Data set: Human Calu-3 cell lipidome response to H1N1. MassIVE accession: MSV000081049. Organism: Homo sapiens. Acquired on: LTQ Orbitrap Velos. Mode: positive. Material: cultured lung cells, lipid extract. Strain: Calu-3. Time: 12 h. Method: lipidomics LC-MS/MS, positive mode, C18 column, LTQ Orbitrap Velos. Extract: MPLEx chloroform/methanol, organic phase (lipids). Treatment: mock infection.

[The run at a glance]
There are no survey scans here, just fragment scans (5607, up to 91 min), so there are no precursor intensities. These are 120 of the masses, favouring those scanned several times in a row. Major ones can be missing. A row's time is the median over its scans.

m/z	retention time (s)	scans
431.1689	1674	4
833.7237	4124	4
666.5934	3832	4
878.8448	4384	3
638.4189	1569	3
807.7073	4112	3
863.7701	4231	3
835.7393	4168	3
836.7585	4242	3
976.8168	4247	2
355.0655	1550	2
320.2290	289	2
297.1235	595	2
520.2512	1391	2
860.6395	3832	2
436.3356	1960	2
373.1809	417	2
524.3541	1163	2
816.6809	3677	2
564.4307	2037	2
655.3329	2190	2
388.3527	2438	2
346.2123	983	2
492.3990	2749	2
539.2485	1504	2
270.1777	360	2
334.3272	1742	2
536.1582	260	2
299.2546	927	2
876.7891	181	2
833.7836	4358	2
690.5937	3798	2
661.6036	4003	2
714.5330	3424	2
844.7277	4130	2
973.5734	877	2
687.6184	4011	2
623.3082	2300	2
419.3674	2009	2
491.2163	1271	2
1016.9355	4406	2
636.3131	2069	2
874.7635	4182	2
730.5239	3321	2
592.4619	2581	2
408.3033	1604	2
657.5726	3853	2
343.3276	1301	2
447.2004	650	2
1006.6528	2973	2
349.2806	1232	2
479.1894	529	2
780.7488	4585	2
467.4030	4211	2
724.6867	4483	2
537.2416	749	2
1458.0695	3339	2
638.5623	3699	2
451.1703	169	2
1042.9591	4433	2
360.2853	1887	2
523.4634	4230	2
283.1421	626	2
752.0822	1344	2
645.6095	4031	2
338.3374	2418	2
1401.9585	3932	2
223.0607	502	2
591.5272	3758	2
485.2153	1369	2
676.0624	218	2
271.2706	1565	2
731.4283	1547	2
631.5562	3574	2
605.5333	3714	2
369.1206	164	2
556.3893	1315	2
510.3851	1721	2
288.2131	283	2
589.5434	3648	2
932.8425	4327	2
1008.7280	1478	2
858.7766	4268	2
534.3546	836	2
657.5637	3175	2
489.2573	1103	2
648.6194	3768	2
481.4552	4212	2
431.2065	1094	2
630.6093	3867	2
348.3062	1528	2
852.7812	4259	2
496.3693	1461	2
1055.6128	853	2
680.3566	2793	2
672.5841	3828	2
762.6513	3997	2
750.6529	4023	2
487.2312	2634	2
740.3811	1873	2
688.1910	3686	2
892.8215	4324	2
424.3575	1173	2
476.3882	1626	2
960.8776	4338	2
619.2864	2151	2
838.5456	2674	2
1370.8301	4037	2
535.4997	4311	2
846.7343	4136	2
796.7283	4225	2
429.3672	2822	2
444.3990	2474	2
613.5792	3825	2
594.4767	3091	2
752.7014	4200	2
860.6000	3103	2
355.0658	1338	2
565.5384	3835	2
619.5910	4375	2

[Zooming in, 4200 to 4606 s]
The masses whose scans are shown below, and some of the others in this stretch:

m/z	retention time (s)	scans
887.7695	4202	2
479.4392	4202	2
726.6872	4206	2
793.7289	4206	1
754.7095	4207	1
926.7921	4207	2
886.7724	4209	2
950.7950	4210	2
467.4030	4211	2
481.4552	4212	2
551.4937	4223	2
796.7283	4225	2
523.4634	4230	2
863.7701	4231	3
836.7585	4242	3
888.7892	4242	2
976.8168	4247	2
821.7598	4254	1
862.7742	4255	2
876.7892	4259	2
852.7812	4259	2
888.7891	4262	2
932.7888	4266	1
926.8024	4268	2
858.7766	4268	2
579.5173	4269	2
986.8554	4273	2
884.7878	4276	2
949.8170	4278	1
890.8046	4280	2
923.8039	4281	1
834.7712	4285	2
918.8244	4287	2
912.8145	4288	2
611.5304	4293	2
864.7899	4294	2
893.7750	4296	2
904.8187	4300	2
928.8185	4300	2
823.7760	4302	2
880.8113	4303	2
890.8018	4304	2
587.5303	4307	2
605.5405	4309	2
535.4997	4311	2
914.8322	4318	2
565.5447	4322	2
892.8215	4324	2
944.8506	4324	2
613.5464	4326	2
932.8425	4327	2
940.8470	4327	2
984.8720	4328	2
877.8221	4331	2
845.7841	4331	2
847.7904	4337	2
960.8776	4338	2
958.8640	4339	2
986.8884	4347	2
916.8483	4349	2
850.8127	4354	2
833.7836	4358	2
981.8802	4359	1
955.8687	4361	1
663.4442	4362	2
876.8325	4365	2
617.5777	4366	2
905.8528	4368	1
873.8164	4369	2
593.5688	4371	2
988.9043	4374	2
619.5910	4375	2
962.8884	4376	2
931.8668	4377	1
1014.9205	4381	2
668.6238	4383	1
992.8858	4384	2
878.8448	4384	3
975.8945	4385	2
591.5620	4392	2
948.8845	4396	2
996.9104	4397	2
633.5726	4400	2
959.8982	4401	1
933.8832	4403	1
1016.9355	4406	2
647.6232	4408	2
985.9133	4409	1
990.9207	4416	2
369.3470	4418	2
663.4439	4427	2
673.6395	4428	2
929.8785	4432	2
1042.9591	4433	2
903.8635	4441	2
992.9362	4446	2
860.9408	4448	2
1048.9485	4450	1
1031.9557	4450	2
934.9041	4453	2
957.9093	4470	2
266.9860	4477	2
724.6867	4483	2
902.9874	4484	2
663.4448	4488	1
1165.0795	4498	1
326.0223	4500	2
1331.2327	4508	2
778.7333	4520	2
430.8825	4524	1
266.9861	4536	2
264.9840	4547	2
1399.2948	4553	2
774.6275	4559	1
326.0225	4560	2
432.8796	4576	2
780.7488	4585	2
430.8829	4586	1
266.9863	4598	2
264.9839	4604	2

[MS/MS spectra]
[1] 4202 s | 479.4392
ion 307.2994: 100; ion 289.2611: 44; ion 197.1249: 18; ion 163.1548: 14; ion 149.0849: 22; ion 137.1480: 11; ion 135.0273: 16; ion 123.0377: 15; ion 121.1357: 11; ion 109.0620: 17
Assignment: Small ions: 163.1548 C6H19N4O+.

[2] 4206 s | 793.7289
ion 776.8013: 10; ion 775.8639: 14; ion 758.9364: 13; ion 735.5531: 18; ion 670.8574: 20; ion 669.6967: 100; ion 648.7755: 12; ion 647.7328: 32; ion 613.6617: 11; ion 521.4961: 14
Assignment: Best ion formula, uncertain: C50H97O6+.

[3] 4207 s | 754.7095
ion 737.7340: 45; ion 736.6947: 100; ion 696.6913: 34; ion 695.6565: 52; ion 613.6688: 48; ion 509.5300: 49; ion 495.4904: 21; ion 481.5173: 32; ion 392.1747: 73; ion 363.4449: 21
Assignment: Tentatively the lipid Cer 50:5;O2 (C50H91NO3, [M+H]+).

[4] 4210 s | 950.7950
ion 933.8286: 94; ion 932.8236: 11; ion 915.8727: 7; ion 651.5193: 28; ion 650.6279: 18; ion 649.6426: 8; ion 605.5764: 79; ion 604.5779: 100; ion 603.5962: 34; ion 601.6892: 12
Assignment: Best ion formula, uncertain: C57H109NO7P+.
Fragment ions: 604.5779 C36H79NO3P+

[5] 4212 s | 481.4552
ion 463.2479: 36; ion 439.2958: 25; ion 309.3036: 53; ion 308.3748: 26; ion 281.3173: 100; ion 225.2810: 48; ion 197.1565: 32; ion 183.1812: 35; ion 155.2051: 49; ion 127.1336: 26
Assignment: No annotation.

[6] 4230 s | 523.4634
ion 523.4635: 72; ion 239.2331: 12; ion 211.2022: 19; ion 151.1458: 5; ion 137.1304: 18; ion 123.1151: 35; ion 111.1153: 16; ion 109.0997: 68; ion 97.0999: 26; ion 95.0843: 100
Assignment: Best ion formula, uncertain: C33H61O4+. The selected precursor is its M+2 isotope peak.

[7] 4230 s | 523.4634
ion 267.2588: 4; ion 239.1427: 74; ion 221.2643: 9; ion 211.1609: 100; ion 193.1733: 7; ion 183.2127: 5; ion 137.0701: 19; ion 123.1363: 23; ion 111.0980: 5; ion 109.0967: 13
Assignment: Best ion formula, uncertain: C33H61O4+. The selected precursor is its M+2 isotope peak.

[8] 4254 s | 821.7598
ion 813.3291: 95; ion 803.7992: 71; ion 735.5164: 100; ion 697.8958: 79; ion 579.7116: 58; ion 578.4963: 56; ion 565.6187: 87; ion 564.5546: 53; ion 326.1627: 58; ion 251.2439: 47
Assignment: Best ion formula, uncertain: C52H101O6+. This scan alone may not settle the call. Much of the strong signal is not assigned to this ion.

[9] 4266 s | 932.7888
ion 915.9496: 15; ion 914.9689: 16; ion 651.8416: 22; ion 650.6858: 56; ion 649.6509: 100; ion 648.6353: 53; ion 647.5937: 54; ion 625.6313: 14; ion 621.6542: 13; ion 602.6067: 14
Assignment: Best ion formula, uncertain: C55H107NNaO8+. Another ion of the same compound would help confirm this.

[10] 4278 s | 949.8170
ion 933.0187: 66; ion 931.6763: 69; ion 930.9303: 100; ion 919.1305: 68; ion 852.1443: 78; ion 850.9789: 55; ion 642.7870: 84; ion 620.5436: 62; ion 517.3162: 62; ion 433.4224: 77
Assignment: Best ion formula, uncertain: C62H109O6+. This scan alone may not settle the call.

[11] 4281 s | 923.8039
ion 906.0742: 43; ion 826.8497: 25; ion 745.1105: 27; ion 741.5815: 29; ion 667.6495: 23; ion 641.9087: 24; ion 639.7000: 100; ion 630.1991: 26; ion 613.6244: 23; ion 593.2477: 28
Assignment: Best ion formula, uncertain: C60H107O6+. This scan alone may not settle the call.

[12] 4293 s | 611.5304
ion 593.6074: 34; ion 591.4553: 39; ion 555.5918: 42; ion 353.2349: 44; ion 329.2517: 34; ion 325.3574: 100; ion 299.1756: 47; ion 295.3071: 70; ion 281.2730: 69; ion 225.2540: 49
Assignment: No annotation.

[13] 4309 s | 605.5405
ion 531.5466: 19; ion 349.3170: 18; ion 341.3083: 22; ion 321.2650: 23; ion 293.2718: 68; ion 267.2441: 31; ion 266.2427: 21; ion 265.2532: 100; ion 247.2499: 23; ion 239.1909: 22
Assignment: Best ion formula, uncertain: C39H71O4+. The selected precursor is its M+2 isotope peak.

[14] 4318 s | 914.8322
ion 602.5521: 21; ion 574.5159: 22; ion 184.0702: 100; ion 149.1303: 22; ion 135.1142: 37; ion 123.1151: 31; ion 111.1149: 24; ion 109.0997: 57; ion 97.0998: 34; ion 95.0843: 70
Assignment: No confident match or formula.

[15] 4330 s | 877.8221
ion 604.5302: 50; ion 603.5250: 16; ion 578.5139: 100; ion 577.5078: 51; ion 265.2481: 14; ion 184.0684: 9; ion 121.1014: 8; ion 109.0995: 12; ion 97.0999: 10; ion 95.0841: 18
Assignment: Composition C56H109O6+; not identified further. Much of the strong signal is not assigned to this ion.

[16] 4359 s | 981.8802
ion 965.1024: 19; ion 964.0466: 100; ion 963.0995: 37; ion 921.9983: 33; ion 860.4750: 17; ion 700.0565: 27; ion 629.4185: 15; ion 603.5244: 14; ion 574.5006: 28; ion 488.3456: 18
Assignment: Best ion formula, uncertain: C59H117N2O8+. Another ion of the same compound would help confirm this.

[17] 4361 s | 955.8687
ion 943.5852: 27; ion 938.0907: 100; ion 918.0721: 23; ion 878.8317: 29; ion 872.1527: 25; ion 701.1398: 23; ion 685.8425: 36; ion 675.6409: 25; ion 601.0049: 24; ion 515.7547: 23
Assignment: Composition C62H115O6+; not identified further. This scan alone may not settle the call.

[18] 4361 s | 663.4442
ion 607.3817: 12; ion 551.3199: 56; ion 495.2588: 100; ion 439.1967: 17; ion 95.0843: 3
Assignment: Neutral losses: C4H8 to 607.3817. Tentative formulas, best first: C38H63O9+ 0.15.

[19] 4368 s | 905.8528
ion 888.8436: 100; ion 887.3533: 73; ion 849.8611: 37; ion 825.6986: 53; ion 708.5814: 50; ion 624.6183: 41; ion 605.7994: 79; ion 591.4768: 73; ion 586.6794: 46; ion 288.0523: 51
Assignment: Best ion formula, uncertain: C58H113O6+.

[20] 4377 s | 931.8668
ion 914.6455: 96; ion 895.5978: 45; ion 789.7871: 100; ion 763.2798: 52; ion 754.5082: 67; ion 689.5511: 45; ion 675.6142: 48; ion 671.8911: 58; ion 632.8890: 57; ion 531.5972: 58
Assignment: Best ion formula, uncertain: C60H115O6+. Another ion of the same compound would help confirm this.

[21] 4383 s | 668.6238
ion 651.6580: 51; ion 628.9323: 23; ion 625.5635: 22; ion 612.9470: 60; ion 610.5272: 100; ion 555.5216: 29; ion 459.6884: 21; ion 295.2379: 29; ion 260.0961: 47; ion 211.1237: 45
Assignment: Likely inorganic or metal-containing ion.

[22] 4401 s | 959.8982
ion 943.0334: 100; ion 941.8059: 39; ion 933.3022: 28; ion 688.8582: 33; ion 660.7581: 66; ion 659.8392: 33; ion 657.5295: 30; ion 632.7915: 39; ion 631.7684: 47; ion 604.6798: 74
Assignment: Best ion formula, uncertain: C62H119O6+. Another ion of the same compound would help confirm this. Much of the strong signal is not assigned to this ion.

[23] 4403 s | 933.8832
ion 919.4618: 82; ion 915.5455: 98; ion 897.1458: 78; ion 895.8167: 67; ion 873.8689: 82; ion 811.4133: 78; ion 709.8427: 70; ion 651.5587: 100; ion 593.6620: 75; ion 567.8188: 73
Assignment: Best ion formula, uncertain: C60H117O6+.

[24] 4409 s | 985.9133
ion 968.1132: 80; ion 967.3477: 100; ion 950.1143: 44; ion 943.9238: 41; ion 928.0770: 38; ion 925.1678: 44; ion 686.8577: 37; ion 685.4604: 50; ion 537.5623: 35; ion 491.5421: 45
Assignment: Best ion formula, uncertain: C64H121O6+. Another ion of the same compound would help confirm this.

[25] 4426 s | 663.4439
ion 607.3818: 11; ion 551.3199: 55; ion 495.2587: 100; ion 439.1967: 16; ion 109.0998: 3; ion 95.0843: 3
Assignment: Neutral losses: C4H8 to 607.3818. Tentative formulas, best first: C38H63O9+ 0.14.

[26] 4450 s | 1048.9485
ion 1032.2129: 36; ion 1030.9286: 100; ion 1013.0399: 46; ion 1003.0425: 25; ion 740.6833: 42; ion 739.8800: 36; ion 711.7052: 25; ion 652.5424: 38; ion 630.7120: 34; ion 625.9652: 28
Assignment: Best ion formula, uncertain: C65H126NO8+.

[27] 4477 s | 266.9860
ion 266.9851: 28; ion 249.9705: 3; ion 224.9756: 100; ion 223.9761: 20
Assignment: Likely inorganic or metal-containing ion.

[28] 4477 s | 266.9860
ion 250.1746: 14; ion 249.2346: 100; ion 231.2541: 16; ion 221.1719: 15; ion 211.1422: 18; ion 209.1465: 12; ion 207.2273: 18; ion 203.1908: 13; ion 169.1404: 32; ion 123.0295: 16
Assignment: Likely inorganic or metal-containing ion. This scan alone may not settle the call.

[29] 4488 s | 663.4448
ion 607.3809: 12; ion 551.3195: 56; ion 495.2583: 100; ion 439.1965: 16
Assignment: Neutral losses: C4H8 to 607.3809. Tentative formulas, best first: C38H63O9+ 0.16.

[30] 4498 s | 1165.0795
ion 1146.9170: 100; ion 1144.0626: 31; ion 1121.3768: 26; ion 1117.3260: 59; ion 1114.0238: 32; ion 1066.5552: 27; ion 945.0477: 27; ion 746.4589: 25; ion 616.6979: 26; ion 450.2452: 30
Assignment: Best ion formula, uncertain: C76H142NO6+. This scan alone may not settle the call.

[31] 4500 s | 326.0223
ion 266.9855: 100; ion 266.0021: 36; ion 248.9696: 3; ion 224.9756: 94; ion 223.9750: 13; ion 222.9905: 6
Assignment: Likely inorganic or metal-containing ion.

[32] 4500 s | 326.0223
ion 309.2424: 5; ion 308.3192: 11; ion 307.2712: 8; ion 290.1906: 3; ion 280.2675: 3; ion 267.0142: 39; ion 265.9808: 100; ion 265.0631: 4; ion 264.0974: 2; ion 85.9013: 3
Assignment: Likely inorganic or metal-containing ion. This scan alone may not settle the call.

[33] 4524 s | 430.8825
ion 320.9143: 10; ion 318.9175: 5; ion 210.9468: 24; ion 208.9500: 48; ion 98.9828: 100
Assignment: Likely inorganic or metal-containing ion.

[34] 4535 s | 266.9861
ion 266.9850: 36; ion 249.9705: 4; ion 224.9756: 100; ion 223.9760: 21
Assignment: Likely inorganic or metal-containing ion.

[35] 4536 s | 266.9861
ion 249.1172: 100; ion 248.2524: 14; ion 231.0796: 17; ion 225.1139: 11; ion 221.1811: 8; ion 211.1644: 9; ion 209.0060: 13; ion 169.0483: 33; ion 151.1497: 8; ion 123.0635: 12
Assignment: Likely inorganic or metal-containing ion. This scan alone may not settle the call.

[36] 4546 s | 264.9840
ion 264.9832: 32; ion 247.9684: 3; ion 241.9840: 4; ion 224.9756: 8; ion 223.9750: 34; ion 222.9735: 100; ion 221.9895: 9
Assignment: Likely inorganic or metal-containing ion.

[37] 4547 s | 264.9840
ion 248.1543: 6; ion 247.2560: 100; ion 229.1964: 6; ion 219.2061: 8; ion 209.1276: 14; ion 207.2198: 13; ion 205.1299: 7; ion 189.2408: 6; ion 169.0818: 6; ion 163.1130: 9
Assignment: Likely inorganic or metal-containing ion. This scan alone may not settle the call.

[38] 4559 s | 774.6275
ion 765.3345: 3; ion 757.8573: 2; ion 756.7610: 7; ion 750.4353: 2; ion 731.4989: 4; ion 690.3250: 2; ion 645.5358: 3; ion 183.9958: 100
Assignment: Best ion formula, uncertain: C44H87NO7P+. The selected precursor is its M+2 isotope peak.

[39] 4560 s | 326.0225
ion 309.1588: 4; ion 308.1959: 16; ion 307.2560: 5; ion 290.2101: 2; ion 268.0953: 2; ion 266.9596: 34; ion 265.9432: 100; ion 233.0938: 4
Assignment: Likely inorganic or metal-containing ion. This scan alone may not settle the call.

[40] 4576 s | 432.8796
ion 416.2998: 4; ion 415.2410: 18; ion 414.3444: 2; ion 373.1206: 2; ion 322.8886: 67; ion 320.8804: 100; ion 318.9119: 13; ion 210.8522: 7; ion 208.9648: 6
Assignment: Likely inorganic or metal-containing ion.

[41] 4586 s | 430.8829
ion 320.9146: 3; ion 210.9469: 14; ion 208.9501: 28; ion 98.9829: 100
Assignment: Likely inorganic or metal-containing ion.

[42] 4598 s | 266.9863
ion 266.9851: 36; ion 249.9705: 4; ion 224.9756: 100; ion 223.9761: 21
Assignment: Likely inorganic or metal-containing ion.

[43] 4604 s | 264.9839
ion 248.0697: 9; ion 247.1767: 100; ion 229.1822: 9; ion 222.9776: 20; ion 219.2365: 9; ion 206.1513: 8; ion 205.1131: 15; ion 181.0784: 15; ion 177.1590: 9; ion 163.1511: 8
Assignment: Likely inorganic or metal-containing ion. This scan alone may not settle the call.

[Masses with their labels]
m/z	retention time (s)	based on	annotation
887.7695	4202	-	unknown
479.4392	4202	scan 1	unknown
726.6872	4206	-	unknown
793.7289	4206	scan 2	tentatively C50H97O6+
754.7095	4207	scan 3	tentatively Cer 50:5;O2, C50H91NO3 [M+H]+
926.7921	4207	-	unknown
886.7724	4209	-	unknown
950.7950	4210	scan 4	tentatively C57H109NO7P+
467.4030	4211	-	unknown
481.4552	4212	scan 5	unknown
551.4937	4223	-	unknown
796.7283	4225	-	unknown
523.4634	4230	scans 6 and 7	perhaps an isotope peak of C33H61O4+
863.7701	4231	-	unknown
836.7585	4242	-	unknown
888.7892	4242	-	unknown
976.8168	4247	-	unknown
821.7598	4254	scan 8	tentatively C52H101O6+ (the spectrum may be mixed)
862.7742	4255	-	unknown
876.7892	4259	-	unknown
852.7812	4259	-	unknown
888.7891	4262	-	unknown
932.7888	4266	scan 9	tentatively C55H107NNaO8+
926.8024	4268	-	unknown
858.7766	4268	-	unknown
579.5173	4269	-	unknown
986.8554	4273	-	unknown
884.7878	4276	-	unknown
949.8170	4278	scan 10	tentatively C62H109O6+
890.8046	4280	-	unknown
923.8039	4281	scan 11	tentatively C60H107O6+
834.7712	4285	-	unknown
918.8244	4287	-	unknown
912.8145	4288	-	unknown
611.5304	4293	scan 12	unknown
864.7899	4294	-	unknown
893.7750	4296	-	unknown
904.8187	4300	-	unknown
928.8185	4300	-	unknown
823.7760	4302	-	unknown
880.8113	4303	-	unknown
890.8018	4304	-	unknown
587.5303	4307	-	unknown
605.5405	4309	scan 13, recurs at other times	perhaps an isotope peak of C39H71O4+ (perhaps background, or a peak's tail)
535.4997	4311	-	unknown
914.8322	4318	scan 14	unknown
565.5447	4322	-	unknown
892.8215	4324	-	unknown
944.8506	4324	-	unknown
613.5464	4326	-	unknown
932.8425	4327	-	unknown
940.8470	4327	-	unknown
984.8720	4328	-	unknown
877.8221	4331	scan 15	probably C56H109O6+ (the spectrum may be mixed)
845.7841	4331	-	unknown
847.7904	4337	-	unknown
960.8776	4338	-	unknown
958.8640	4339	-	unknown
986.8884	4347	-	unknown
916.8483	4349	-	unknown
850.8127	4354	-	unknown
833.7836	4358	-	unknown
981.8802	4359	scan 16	tentatively C59H117N2O8+
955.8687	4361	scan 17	probably C62H115O6+
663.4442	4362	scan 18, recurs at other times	unknown (perhaps background, or a peak's tail)
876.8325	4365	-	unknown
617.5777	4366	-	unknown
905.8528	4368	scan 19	tentatively C58H113O6+
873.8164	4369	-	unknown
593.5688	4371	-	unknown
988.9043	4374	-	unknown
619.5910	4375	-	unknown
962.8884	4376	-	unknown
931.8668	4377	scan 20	tentatively C60H115O6+
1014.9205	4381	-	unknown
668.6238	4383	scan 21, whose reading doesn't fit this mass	unknown
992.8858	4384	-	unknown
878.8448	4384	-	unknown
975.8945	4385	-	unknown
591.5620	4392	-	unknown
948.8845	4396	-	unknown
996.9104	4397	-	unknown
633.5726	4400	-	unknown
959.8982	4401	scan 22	tentatively C62H119O6+ (the spectrum may be mixed)
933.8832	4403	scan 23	tentatively C60H117O6+
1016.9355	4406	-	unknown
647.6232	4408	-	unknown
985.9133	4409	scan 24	tentatively C64H121O6+
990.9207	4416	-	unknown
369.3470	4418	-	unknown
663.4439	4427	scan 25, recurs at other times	unknown (perhaps background, or a peak's tail)
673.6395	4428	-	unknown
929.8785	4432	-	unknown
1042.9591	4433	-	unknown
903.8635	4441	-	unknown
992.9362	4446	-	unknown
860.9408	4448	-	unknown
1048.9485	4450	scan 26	tentatively C65H126NO8+
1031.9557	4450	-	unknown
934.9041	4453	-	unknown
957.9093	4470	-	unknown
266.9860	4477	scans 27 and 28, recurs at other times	probably an inorganic or metal-containing ion (perhaps background, or a peak's tail)
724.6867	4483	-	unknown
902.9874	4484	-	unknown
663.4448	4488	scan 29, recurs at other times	unknown (perhaps background, or a peak's tail)
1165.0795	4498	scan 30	tentatively C76H142NO6+
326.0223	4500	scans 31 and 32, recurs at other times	probably an inorganic or metal-containing ion (perhaps background, or a peak's tail)
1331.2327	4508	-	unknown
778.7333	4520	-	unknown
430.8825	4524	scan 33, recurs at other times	probably an inorganic or metal-containing ion (perhaps background, or a peak's tail)
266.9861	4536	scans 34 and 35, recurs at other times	probably an inorganic or metal-containing ion (perhaps background, or a peak's tail)
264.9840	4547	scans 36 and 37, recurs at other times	probably an inorganic or metal-containing ion (perhaps background, or a peak's tail)
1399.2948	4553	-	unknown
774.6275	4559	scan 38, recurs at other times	perhaps an isotope peak of C44H87NO7P+ (perhaps background, or a peak's tail)
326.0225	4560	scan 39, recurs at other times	probably an inorganic or metal-containing ion (perhaps background, or a peak's tail)
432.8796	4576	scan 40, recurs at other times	probably an inorganic or metal-containing ion (perhaps background, or a peak's tail)
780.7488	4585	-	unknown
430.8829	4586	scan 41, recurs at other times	probably an inorganic or metal-containing ion (perhaps background, or a peak's tail)
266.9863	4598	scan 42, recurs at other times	probably an inorganic or metal-containing ion (perhaps background, or a peak's tail)
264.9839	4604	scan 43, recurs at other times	probably an inorganic or metal-containing ion (perhaps background, or a peak's tail)